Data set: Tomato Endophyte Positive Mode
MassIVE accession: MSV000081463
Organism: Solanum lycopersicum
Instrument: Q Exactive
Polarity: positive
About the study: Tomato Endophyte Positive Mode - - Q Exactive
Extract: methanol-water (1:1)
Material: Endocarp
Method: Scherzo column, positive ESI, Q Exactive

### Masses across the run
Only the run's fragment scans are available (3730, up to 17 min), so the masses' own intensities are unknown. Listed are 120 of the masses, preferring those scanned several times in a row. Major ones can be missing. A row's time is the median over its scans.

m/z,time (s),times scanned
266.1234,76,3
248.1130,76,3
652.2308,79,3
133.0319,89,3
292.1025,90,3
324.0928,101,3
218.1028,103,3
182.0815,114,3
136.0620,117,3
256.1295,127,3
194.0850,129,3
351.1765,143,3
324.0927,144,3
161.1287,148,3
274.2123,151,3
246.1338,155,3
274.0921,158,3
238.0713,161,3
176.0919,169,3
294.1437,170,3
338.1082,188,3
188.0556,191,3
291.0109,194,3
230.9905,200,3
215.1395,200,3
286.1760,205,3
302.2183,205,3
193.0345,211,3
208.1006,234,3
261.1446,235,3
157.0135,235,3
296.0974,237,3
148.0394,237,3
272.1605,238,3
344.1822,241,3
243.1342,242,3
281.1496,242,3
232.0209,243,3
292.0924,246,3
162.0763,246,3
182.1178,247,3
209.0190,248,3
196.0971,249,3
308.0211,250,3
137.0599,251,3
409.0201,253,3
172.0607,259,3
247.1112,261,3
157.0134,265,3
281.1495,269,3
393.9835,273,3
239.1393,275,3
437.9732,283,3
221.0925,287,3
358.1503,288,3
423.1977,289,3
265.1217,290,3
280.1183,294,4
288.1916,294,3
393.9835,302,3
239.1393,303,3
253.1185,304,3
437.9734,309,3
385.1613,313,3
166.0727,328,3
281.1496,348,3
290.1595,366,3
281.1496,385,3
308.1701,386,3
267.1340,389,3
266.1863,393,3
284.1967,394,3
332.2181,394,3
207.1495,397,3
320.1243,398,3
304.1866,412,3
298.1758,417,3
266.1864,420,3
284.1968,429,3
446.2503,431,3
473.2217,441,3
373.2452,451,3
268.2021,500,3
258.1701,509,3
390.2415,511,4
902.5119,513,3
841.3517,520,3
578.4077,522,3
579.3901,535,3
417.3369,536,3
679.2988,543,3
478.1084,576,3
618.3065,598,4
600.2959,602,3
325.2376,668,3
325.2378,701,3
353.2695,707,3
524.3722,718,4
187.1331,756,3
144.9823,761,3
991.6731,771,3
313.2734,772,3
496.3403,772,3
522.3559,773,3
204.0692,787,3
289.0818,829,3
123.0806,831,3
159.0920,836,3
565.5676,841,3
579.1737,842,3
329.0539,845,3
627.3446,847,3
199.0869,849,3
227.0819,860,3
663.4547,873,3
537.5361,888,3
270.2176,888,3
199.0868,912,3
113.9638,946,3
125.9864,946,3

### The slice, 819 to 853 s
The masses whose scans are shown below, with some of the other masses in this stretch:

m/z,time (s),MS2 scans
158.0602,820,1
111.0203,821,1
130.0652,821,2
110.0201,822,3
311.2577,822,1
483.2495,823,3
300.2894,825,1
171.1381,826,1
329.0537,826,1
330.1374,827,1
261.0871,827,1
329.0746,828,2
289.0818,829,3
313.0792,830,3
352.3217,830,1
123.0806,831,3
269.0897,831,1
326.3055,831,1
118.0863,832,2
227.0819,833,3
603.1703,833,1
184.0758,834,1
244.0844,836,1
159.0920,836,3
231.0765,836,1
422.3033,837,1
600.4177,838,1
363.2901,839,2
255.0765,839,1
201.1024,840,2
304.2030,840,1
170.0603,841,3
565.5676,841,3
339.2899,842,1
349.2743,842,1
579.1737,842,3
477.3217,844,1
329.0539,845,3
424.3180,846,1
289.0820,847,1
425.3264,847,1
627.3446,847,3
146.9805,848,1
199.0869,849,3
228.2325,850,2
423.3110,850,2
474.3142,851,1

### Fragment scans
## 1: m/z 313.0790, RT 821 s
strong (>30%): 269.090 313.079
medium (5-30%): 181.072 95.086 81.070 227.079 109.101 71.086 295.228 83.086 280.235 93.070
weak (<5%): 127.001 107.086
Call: Tentatively Malonyltryptophan, O=C(O)CC(=O)NC(Cc1c[nH]c2ccccc12)C(=O)O (C14H14N2O5, [M+Na]+). Class: Carboxylic acids and derivatives. This ion alone may not settle the call.
Annotated peaks:
  m/z 81.070 C6H9+
  m/z 83.086 C6H11+
  m/z 93.070 C7H9+
  m/z 95.086 C7H11+
  m/z 107.086 C8H11+
  m/z 127.001 C3H4NaO4+
  m/z 227.079 C11H12N2NaO2+ (C3H2O3 lost)
  m/z 269.090 C13H14N2NaO3+ (CO2 lost)
  m/z 313.079 C14H14N2NaO5+ precursor

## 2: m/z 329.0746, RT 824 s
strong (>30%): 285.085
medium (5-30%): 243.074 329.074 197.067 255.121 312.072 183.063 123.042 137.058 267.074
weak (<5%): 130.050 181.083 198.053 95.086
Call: Likely formula C14H14N2O6 ([M+Na]+, ion C14H14N2NaO6+).
Annotated peaks:
  m/z 95.086 C7H11+
  m/z 123.042 C5H8NaO2+
  m/z 130.050 C5H8NO3+
  m/z 137.058 C6H10NaO2+
  m/z 198.053 C10H9NNaO2+
  m/z 243.074 C11H12N2NaO3+ (C3H2O3 lost)
  m/z 267.074 C13H12N2NaO3+ (CH2O3 lost)
  m/z 285.085 C13H14N2NaO4+ (CO2 lost)
  m/z 329.074 C14H14N2NaO6+ precursor

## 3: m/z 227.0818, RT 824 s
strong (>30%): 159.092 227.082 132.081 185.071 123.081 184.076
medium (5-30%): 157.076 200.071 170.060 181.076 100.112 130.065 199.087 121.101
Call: The ion is best explained as C13H11N2O2+.
Annotated peaks:
  m/z 130.065 C9H8N+ (C4H3NO2 lost)
  m/z 157.076 C10H9N2+ (C3H2O2 lost)
  m/z 170.060 C11H8NO+ (C2H3NO lost)
  m/z 181.076 C12H9N2+ (CH2O2 lost)
  m/z 184.076 C12H10NO+ (HNCO lost)
  m/z 185.071 C11H9N2O+ (C2H2O lost)
  m/z 199.087 C12H11N2O+ (CO lost)
  m/z 200.071 C12H10NO2+ (HCN lost)
  m/z 227.082 C13H11N2O2+ precursor

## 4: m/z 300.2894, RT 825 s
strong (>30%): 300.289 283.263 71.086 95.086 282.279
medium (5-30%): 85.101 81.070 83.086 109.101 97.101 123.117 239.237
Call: Likely Palmitoylethanolamide, CCCCCCCCCCCCCCCC(=O)NCCO or a close isomer (C18H37NO2, [M+H]+). Class: Organonitrogen compounds.
Annotated peaks:
  m/z 71.086 C5H11+
  m/z 81.070 C6H9+
  m/z 83.086 C6H11+
  m/z 85.101 C6H13+
  m/z 95.086 C7H11+
  m/z 97.101 C7H13+
  m/z 109.101 C8H13+
  m/z 123.117 C9H15+
  m/z 239.237 C16H31O+ (C2H7NO lost)
  m/z 282.279 C18H36NO+ (H2O lost)
  m/z 283.263 C18H35O2+ (NH3 lost)
  m/z 300.289 C18H38NO2+ precursor

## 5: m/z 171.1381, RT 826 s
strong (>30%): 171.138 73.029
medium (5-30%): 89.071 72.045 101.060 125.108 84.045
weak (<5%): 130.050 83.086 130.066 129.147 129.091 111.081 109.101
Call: Tentatively the lipid FA 10:1 (C10H18O2, [M+H]+).
Annotated peaks:
  m/z 73.029 C3H5O2+ (C7H14 lost)
  m/z 83.086 C6H11+ (C4H8O2 lost)
  m/z 101.060 C5H9O2+ (C5H10 lost)
  m/z 109.101 C8H13+ (C2H6O2 lost)
  m/z 111.081 C7H11O+ (C3H8O lost)
  m/z 129.091 C7H13O2+ (C3H6 lost)
  m/z 171.138 C10H19O2+ precursor

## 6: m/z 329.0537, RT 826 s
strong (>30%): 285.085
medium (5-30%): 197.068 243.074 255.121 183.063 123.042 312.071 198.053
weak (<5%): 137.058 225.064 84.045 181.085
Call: Composition C14H14KN2O5+; not identified further. This ion alone may not settle the call. Much of the strong signal is not assigned to this ion.

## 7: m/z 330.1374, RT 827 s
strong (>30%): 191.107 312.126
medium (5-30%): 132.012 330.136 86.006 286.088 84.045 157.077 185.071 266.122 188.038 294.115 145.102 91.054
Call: Composition C15H24NO5S+; not identified further. Class: Carboxylic acids and derivatives.
Annotated peaks:
  m/z 84.045 C4H6NO+
  m/z 86.006 C3H4NS+
  m/z 91.054 C7H7+
  m/z 132.012 C4H6NO2S+
  m/z 145.102 C11H13+
  m/z 188.038 C7H10NO3S+
  m/z 191.107 C12H15O2+
  m/z 266.122 C14H20NO2S+ (CH2O2 + H2O lost)
  m/z 286.088 C13H18O5S+•
  m/z 312.126 C15H22NO4S+ (H2O lost)
  m/z 330.136 C15H24NO5S+ precursor

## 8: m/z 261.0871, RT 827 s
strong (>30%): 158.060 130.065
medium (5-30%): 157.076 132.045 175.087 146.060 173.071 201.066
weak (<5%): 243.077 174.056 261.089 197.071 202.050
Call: Composition C13H13N2O4+; not identified further.
Annotated peaks:
  m/z 130.065 C9H8N+
  m/z 132.045 C8H6NO+
  m/z 146.060 C9H8NO+
  m/z 157.076 C10H9N2+
  m/z 158.060 C10H8NO+
  m/z 173.071 C10H9N2O+ (C3H4O3 lost)
  m/z 175.087 C10H11N2O+ (C3H2O3 lost)
  m/z 201.066 C11H9N2O2+ (C2H4O2 lost)
  m/z 261.089 C13H13N2O4+ precursor

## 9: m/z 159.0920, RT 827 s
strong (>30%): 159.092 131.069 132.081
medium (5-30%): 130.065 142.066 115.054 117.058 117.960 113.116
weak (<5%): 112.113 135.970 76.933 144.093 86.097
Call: Likely formula C10H10N2 ([M+H]+, ion C10H11N2+).
Structure candidates for C10H10N2 [M+H]+, most likely first:
  1,2,3,4-tetrahydropyrrolo[2,3-b]indole, c1ccc2c3c([nH]c2c1)NCC3 7%
  2-(1H-indol-3-yl)ethanimine, N=CCc1c[nH]c2ccccc12 6%
  1,2,3,4-tetrahydropyrrolo[3,4-b]indole, c1ccc2c3c([nH]c2c1)CNC3 4%
  something else 83%
Annotated peaks:
  m/z 115.054 C9H7+ (CH4N2 lost)
  m/z 130.065 C9H8N+ (CH3N lost)
  m/z 132.081 C9H10N+ (HCN lost)
  m/z 142.066 C10H8N+ (NH3 lost)
  m/z 159.092 C10H11N2+ precursor

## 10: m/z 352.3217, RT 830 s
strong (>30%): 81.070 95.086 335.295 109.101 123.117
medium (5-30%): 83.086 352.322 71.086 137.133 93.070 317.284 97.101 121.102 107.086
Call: Tentatively the lipid FA 22:3 (C22H38O2, [M+NH4]+).
Annotated peaks:
  m/z 71.086 C5H11+
  m/z 81.070 C6H9+
  m/z 83.086 C6H11+
  m/z 93.070 C7H9+
  m/z 95.086 C7H11+
  m/z 97.101 C7H13+
  m/z 107.086 C8H11+
  m/z 109.101 C8H13+
  m/z 121.102 C9H13+
  m/z 123.117 C9H15+
  m/z 137.133 C10H17+
  m/z 317.284 C22H37O+ (H2O + NH3 lost)
  m/z 335.295 C22H39O2+ (NH3 lost)
  m/z 352.322 C22H42NO2+ precursor

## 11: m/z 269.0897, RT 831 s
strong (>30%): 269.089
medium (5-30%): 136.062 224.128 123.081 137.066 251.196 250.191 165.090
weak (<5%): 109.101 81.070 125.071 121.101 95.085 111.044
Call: Likely formula C13H14N2O3 ([M+Na]+, ion C13H14N2NaO3+). Class: Carboxylic acids and derivatives. A better scan would help confirm this.
Structure candidates for C13H14N2O3 [M+Na]+, most likely first:
  N-Acetyltryptophan, CC(=O)NC(Cc1c[nH]c2ccccc12)C(=O)O 21%
  something else 79%
Annotated peaks:
  m/z 81.070 C6H9+
  m/z 95.085 C7H11+
  m/z 111.044 C6H7O2+
  m/z 121.101 C9H13+
  m/z 123.081 C8H11O+
  m/z 125.071 C6H9N2O+
  m/z 165.090 C10H13O2+
  m/z 269.089 C13H14N2NaO3+ precursor

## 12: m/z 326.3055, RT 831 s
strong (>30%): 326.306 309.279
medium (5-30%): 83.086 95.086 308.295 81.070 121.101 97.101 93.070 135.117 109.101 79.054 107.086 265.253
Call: Tentatively the lipid NAE 18:1 (C20H39NO2, [M+H]+).
Annotated peaks:
  m/z 79.054 C6H7+
  m/z 81.070 C6H9+
  m/z 83.086 C6H11+
  m/z 93.070 C7H9+
  m/z 95.086 C7H11+
  m/z 97.101 C7H13+
  m/z 107.086 C8H11+
  m/z 109.101 C8H13+
  m/z 121.101 C9H13+
  m/z 135.117 C10H15+
  m/z 265.253 C18H33O+ (C2H7NO lost)
  m/z 308.295 C20H38NO+ (H2O lost)
  m/z 309.279 C20H37O2+ (NH3 lost)
  m/z 326.306 C20H40NO2+ precursor

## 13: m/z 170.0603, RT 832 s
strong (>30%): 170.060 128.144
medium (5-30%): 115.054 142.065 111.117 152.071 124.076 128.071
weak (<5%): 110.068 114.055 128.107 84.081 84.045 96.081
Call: Tentative composition C11H8NO+.

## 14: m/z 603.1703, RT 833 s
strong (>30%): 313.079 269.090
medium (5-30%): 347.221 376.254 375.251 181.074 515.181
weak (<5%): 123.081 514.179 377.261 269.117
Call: Composition C28H28N4NaO10+; not identified further. Class: Carboxylic acids and derivatives.
Annotated peaks:
  m/z 123.081 C8H11O+
  m/z 181.074 C10H10N2Na+
  m/z 269.090 C13H14N2NaO3+
  m/z 515.181 C27H28N2NaO7+ (CN2O3 lost)

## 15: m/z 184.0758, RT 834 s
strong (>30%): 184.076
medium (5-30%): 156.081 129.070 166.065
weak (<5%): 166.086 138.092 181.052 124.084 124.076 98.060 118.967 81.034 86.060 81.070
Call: Composition C12H10NO+; not identified further.
Annotated peaks:
  m/z 129.070 C10H9+ (C2HNO lost)
  m/z 156.081 C11H10N+ (CO lost)
  m/z 166.065 C12H8N+ (H2O lost)
  m/z 184.076 C12H10NO+ precursor

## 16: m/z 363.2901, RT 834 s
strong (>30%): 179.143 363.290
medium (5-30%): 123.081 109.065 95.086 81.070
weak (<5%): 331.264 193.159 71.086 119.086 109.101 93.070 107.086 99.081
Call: Composition C23H39O3+; not identified further. Class: Fatty Acyls.
Annotated peaks:
  m/z 81.070 C6H9+
  m/z 95.086 C7H11+
  m/z 109.065 C7H9O+
  m/z 123.081 C8H11O+
  m/z 179.143 C12H19O+
  m/z 331.264 C22H35O2+ (CH4O lost)
  m/z 363.290 C23H39O3+ precursor

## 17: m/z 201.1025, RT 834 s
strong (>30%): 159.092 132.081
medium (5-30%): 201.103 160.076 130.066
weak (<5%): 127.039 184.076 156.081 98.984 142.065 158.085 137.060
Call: Composition C12H13N2O+; not identified further.
Annotated peaks:
  m/z 130.066 C9H8N+ (C3H5NO lost)
  m/z 132.081 C9H10N+ (C3H3NO lost)
  m/z 156.081 C11H10N+ (CH3NO lost)
  m/z 159.092 C10H11N2+ (C2H2O lost)
  m/z 160.076 C10H10NO+ (C2H3N lost)
  m/z 184.076 C12H10NO+ (NH3 lost)
  m/z 201.103 C12H13N2O+ precursor

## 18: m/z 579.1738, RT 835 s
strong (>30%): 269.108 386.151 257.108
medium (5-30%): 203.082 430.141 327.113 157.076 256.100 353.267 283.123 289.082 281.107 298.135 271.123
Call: Low-mass fragments fit 157.076 C10H9N2+. No formula scored well. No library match.

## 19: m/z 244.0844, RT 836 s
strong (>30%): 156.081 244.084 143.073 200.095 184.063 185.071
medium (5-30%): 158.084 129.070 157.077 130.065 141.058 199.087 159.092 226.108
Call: Losses from the precursor: CO2 to 200.095, C2H4O2 to 184.063, C3H2O3 to 158.084. No formula scored well. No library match.

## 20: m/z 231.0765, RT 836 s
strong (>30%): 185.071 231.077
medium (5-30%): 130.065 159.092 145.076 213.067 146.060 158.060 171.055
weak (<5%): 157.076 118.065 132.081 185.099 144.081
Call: Composition C12H11N2O3+; not identified further.
Annotated peaks:
  m/z 118.065 C8H8N+
  m/z 130.065 C9H8N+
  m/z 145.076 C9H9N2+ (C3H2O3 lost)
  m/z 146.060 C9H8NO+ (C3H3NO2 lost)
  m/z 157.076 C10H9N2+ (C2H2O3 lost)
  m/z 158.060 C10H8NO+ (C2H3NO2 lost)
  m/z 159.092 C10H11N2+ (C2O3 lost)
  m/z 171.055 C10H7N2O+ (C2H4O2 lost)
  m/z 185.071 C11H9N2O+ (CH2O2 lost)
  m/z 213.067 C12H9N2O2+ (H2O lost)
  m/z 231.077 C12H11N2O3+ precursor

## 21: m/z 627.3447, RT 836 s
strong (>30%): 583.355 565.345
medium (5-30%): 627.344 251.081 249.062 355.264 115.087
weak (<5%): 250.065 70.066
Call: Losses from the precursor: CO2 to 583.355. Low-mass fragments fit 115.087 C5H11N2O+. No formula scored well. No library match.

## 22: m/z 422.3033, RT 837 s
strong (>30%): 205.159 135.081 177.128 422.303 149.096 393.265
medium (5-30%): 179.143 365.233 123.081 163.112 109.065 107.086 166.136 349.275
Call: Low-mass fragments fit 163.112 C11H15O+, 149.096 C10H13O+, 135.081 C9H11O+, 123.081 C8H11O+, 109.065 C7H9O+, 107.086 C8H11+. Formula candidates: C21H45NO5P+ 0.16. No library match.

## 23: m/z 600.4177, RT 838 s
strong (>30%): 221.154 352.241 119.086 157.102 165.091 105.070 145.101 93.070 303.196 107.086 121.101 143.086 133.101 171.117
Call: Low-mass fragments fit 171.117 C13H15+, 157.102 C12H13+, 145.101 C11H13+, 143.086 C11H11+, 133.101 C10H13+, 121.101 C9H13+, 119.086 C9H11+, 107.086 C8H11+, 105.070 C8H9+, 93.070 C7H9+. Formula candidates: C36H59NO4P+ 0.25. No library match.

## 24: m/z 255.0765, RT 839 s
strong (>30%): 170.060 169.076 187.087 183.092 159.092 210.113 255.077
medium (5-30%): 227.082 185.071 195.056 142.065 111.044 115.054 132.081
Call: Composition C14H11N2O3+; not identified further.
Annotated peaks:
  m/z 111.044 C6H7O2+
  m/z 115.054 C9H7+
  m/z 142.065 C10H8N+
  m/z 169.076 C11H9N2+ (C3H2O3 lost)
  m/z 170.060 C11H8NO+ (C3H3NO2 lost)
  m/z 183.092 C12H11N2+ (C2O3 lost)
  m/z 185.071 C11H9N2O+ (C3H2O2 lost)
  m/z 195.056 C12H7N2O+ (C2H4O2 lost)
  m/z 227.082 C13H11N2O2+ (CO lost)
  m/z 255.077 C14H11N2O3+ precursor

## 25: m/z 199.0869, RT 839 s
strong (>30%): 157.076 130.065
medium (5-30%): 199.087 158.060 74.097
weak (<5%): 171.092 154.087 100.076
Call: Composition C12H11N2O+; not identified further.
Structure candidates for C12H10N2O [M+H]+, most likely first:
  Pimprinine, Cc1ncc(-c2c[nH]c3ccccc23)o1 34%
  something else 66%
Annotated peaks:
  m/z 130.065 C9H8N+ (C3H3NO lost)
  m/z 157.076 C10H9N2+ (C2H2O lost)
  m/z 158.060 C10H8NO+ (C2H3N lost)
  m/z 199.087 C12H11N2O+ precursor

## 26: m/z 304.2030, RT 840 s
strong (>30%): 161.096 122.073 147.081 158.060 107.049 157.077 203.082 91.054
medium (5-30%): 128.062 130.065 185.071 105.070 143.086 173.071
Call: Low-mass fragments fit 157.077 C10H9N2+, 143.086 C11H11+, 130.065 C9H8N+, 107.049 C7H7O+, 105.070 C8H9+, 91.054 C7H7+. No formula scored well. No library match.

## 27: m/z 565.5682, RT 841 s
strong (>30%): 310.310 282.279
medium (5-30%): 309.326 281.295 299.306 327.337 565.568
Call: Likely N-[2-(hexadecanoylamino)ethyl]octadecanamide, CCCCCCCCCCCCCCCCCC(=O)NCCNC(=O)CCCCCCCCCCCCCCC or a close isomer (C36H72N2O2, [M+H]+). Class: Fatty Acyls.
Annotated peaks:
  m/z 281.295 C18H37N2+
  m/z 282.279 C18H36NO+
  m/z 299.306 C18H39N2O+
  m/z 309.326 C20H41N2+
  m/z 310.310 C20H40NO+
  m/z 327.337 C20H43N2O+
  m/z 565.568 C36H73N2O2+ precursor

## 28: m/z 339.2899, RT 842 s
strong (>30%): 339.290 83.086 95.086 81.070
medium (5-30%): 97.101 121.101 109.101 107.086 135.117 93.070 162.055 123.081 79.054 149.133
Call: Likely formula C21H40O4 ([M+H-H2O]+, ion C21H39O3+). Class: Glycerolipids.
Annotated peaks:
  m/z 79.054 C6H7+
  m/z 81.070 C6H9+
  m/z 83.086 C6H11+
  m/z 93.070 C7H9+
  m/z 95.086 C7H11+
  m/z 97.101 C7H13+
  m/z 107.086 C8H11+
  m/z 109.101 C8H13+
  m/z 121.101 C9H13+
  m/z 123.081 C8H11O+
  m/z 135.117 C10H15+
  m/z 149.133 C11H17+
  m/z 339.290 C21H39O3+ precursor

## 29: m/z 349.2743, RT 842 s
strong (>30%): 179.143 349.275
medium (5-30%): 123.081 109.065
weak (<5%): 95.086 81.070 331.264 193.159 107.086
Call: Composition C22H37O3+; not identified further. Class: Fatty Acyls.
Annotated peaks:
  m/z 109.065 C7H9O+
  m/z 123.081 C8H11O+
  m/z 179.143 C12H19O+
  m/z 349.275 C22H37O3+ precursor

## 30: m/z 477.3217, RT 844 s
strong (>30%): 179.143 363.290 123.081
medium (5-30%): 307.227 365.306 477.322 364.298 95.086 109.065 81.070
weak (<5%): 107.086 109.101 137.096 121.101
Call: Tentative composition C28H45O6+. This ion alone may not settle the call.
Annotated peaks:
  m/z 81.070 C6H9+
  m/z 95.086 C7H11+
  m/z 107.086 C8H11+
  m/z 109.065 C7H9O+
  m/z 109.101 C8H13+
  m/z 121.101 C9H13+
  m/z 123.081 C8H11O+
  m/z 137.096 C9H13O+
  m/z 179.143 C12H19O+
  m/z 307.227 C19H31O3+
  m/z 363.290 C23H39O3+
  m/z 364.298 C23H40O3+•
  m/z 365.306 C23H41O3+
  m/z 477.322 C28H45O6+ precursor

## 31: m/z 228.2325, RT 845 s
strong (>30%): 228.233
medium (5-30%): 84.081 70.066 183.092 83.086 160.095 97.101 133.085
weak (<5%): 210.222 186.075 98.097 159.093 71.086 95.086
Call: Likely formula C14H29NO ([M+H]+, ion C14H30NO+).
Structure candidates for C14H29NO [M+H]+, most likely first:
  CCCCCCCCCCCC=CCNO 5%
  2-(dodec-1-enylamino)ethanol, CCCCCCCCCCC=CNCCO 3%
  something else 92%
Annotated peaks:
  m/z 70.066 C4H8N+
  m/z 71.086 C5H11+
  m/z 83.086 C6H11+
  m/z 84.081 C5H10N+
  m/z 95.086 C7H11+
  m/z 97.101 C7H13+
  m/z 98.097 C6H12N+
  m/z 210.222 C14H28N+ (H2O lost)
  m/z 228.233 C14H30NO+ precursor

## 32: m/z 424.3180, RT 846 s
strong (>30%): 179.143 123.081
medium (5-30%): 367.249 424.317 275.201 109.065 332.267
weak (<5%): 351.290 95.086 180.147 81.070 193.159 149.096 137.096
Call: Low-mass fragments fit 123.081 C8H11O+, 109.065 C7H9O+. Formula candidates: C23H42N3O4+ 0.43. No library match.

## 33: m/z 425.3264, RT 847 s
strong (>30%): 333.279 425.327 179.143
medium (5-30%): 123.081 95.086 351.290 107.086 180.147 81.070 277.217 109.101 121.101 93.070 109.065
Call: Likely formula C25H44O5 ([M+H]+, ion C25H45O5+). Class: Fatty Acyls.
Structure candidates for C25H44O5 [M+H]+, most likely first:
  CCCCCc1oc(CCCCCCCCCCC(=O)OCC(O)CO)c(C)c1C (in silico) 8%
  CCCCCc1oc(CCCCCCCCCCC(=O)OC(CO)CO)c(C)c1C (in silico) 3%
  something else 89%
Annotated peaks:
  m/z 81.070 C6H9+
  m/z 93.070 C7H9+
  m/z 95.086 C7H11+
  m/z 107.086 C8H11+
  m/z 109.065 C7H9O+
  m/z 109.101 C8H13+
  m/z 121.101 C9H13+
  m/z 123.081 C8H11O+
  m/z 179.143 C12H19O+
  m/z 277.217 C18H29O2+
  m/z 333.279 C22H37O2+ (C3H8O3 lost)
  m/z 351.290 C22H39O3+ (C3H6O2 lost)
  m/z 425.327 C25H45O5+ precursor

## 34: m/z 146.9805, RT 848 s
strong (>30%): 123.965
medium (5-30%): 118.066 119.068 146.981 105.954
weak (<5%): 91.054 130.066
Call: Likely inorganic or metal-containing ion.

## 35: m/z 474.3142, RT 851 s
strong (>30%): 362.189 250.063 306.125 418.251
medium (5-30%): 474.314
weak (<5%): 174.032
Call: Tentative composition C28H45NO3P+. Class: Benzene and substituted derivatives.
Structure candidates for C28H44NO3P [M+H]+, most likely first:
  CC(C)(C)c1ccc(OP(N)(=O)Oc2ccc(C(C)(C)C)cc2C(C)(C)C)c(C(C)(C)C)c1 (in silico) 18%
  something else 82%
Annotated peaks:
  m/z 174.032 C6H9NO3P+
  m/z 250.063 C12H13NO3P+
  m/z 306.125 C16H21NO3P+
  m/z 362.189 C20H29NO3P+
  m/z 418.251 C24H37NO3P+ (C4H8 lost)
  m/z 474.314 C28H45NO3P+ precursor

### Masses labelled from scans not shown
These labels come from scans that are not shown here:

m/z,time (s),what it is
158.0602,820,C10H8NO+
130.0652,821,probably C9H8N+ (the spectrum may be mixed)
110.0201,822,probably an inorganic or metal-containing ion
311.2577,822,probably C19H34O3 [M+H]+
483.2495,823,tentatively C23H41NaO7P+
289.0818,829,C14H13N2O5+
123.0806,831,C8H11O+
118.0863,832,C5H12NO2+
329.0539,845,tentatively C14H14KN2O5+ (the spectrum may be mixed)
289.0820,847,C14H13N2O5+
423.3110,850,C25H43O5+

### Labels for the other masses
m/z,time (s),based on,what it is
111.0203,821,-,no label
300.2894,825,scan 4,"likely Palmitoylethanolamide or an isomer, C18H37NO2 [M+H]+"
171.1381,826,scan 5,"tentatively FA 10:1, C10H18O2 [M+H]+"
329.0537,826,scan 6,probably C14H14KN2O5+ (the spectrum may be mixed)
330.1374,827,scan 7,C15H24NO5S+
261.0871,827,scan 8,C13H13N2O4+
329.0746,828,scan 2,probably C14H14N2O6 [M+Na]+
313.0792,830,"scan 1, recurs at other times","tentatively Malonyltryptophan, C14H14N2O5 [M+Na]+ (perhaps background, or a peak's tail)"
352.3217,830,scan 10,"tentatively FA 22:3, C22H38O2 [M+NH4]+"
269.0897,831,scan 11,probably C13H14N2O3 [M+Na]+
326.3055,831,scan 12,"tentatively NAE 18:1, C20H39NO2 [M+H]+"
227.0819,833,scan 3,C13H11N2O2+
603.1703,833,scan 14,C28H28N4NaO10+
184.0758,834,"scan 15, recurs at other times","C12H10NO+ (perhaps background, or a peak's tail)"
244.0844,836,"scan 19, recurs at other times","no label (perhaps background, or a peak's tail)"
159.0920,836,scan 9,probably C10H10N2 [M+H]+
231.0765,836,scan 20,C12H11N2O3+
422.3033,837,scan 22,no label
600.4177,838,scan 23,no label
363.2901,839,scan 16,C23H39O3+
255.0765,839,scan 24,C14H11N2O3+
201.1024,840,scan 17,C12H13N2O+
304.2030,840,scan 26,no label
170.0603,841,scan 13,tentatively C11H8NO+
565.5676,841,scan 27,"likely N-[2-(hexadecanoylamino)ethyl]octadecanamide or an isomer, C36H72N2O2 [M+H]+, usually a lab contaminant"
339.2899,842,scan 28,probably C21H40O4 [M+H-H2O]+
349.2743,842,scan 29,C22H37O3+
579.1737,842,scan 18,no label
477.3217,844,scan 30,tentatively C28H45O6+
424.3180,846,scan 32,no label
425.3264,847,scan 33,probably C25H44O5 [M+H]+
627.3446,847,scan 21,no label
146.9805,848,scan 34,probably an inorganic or metal-containing ion
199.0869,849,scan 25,C12H11N2O+
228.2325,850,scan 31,probably C14H29NO [M+H]+
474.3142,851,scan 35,tentatively C28H45NO3P+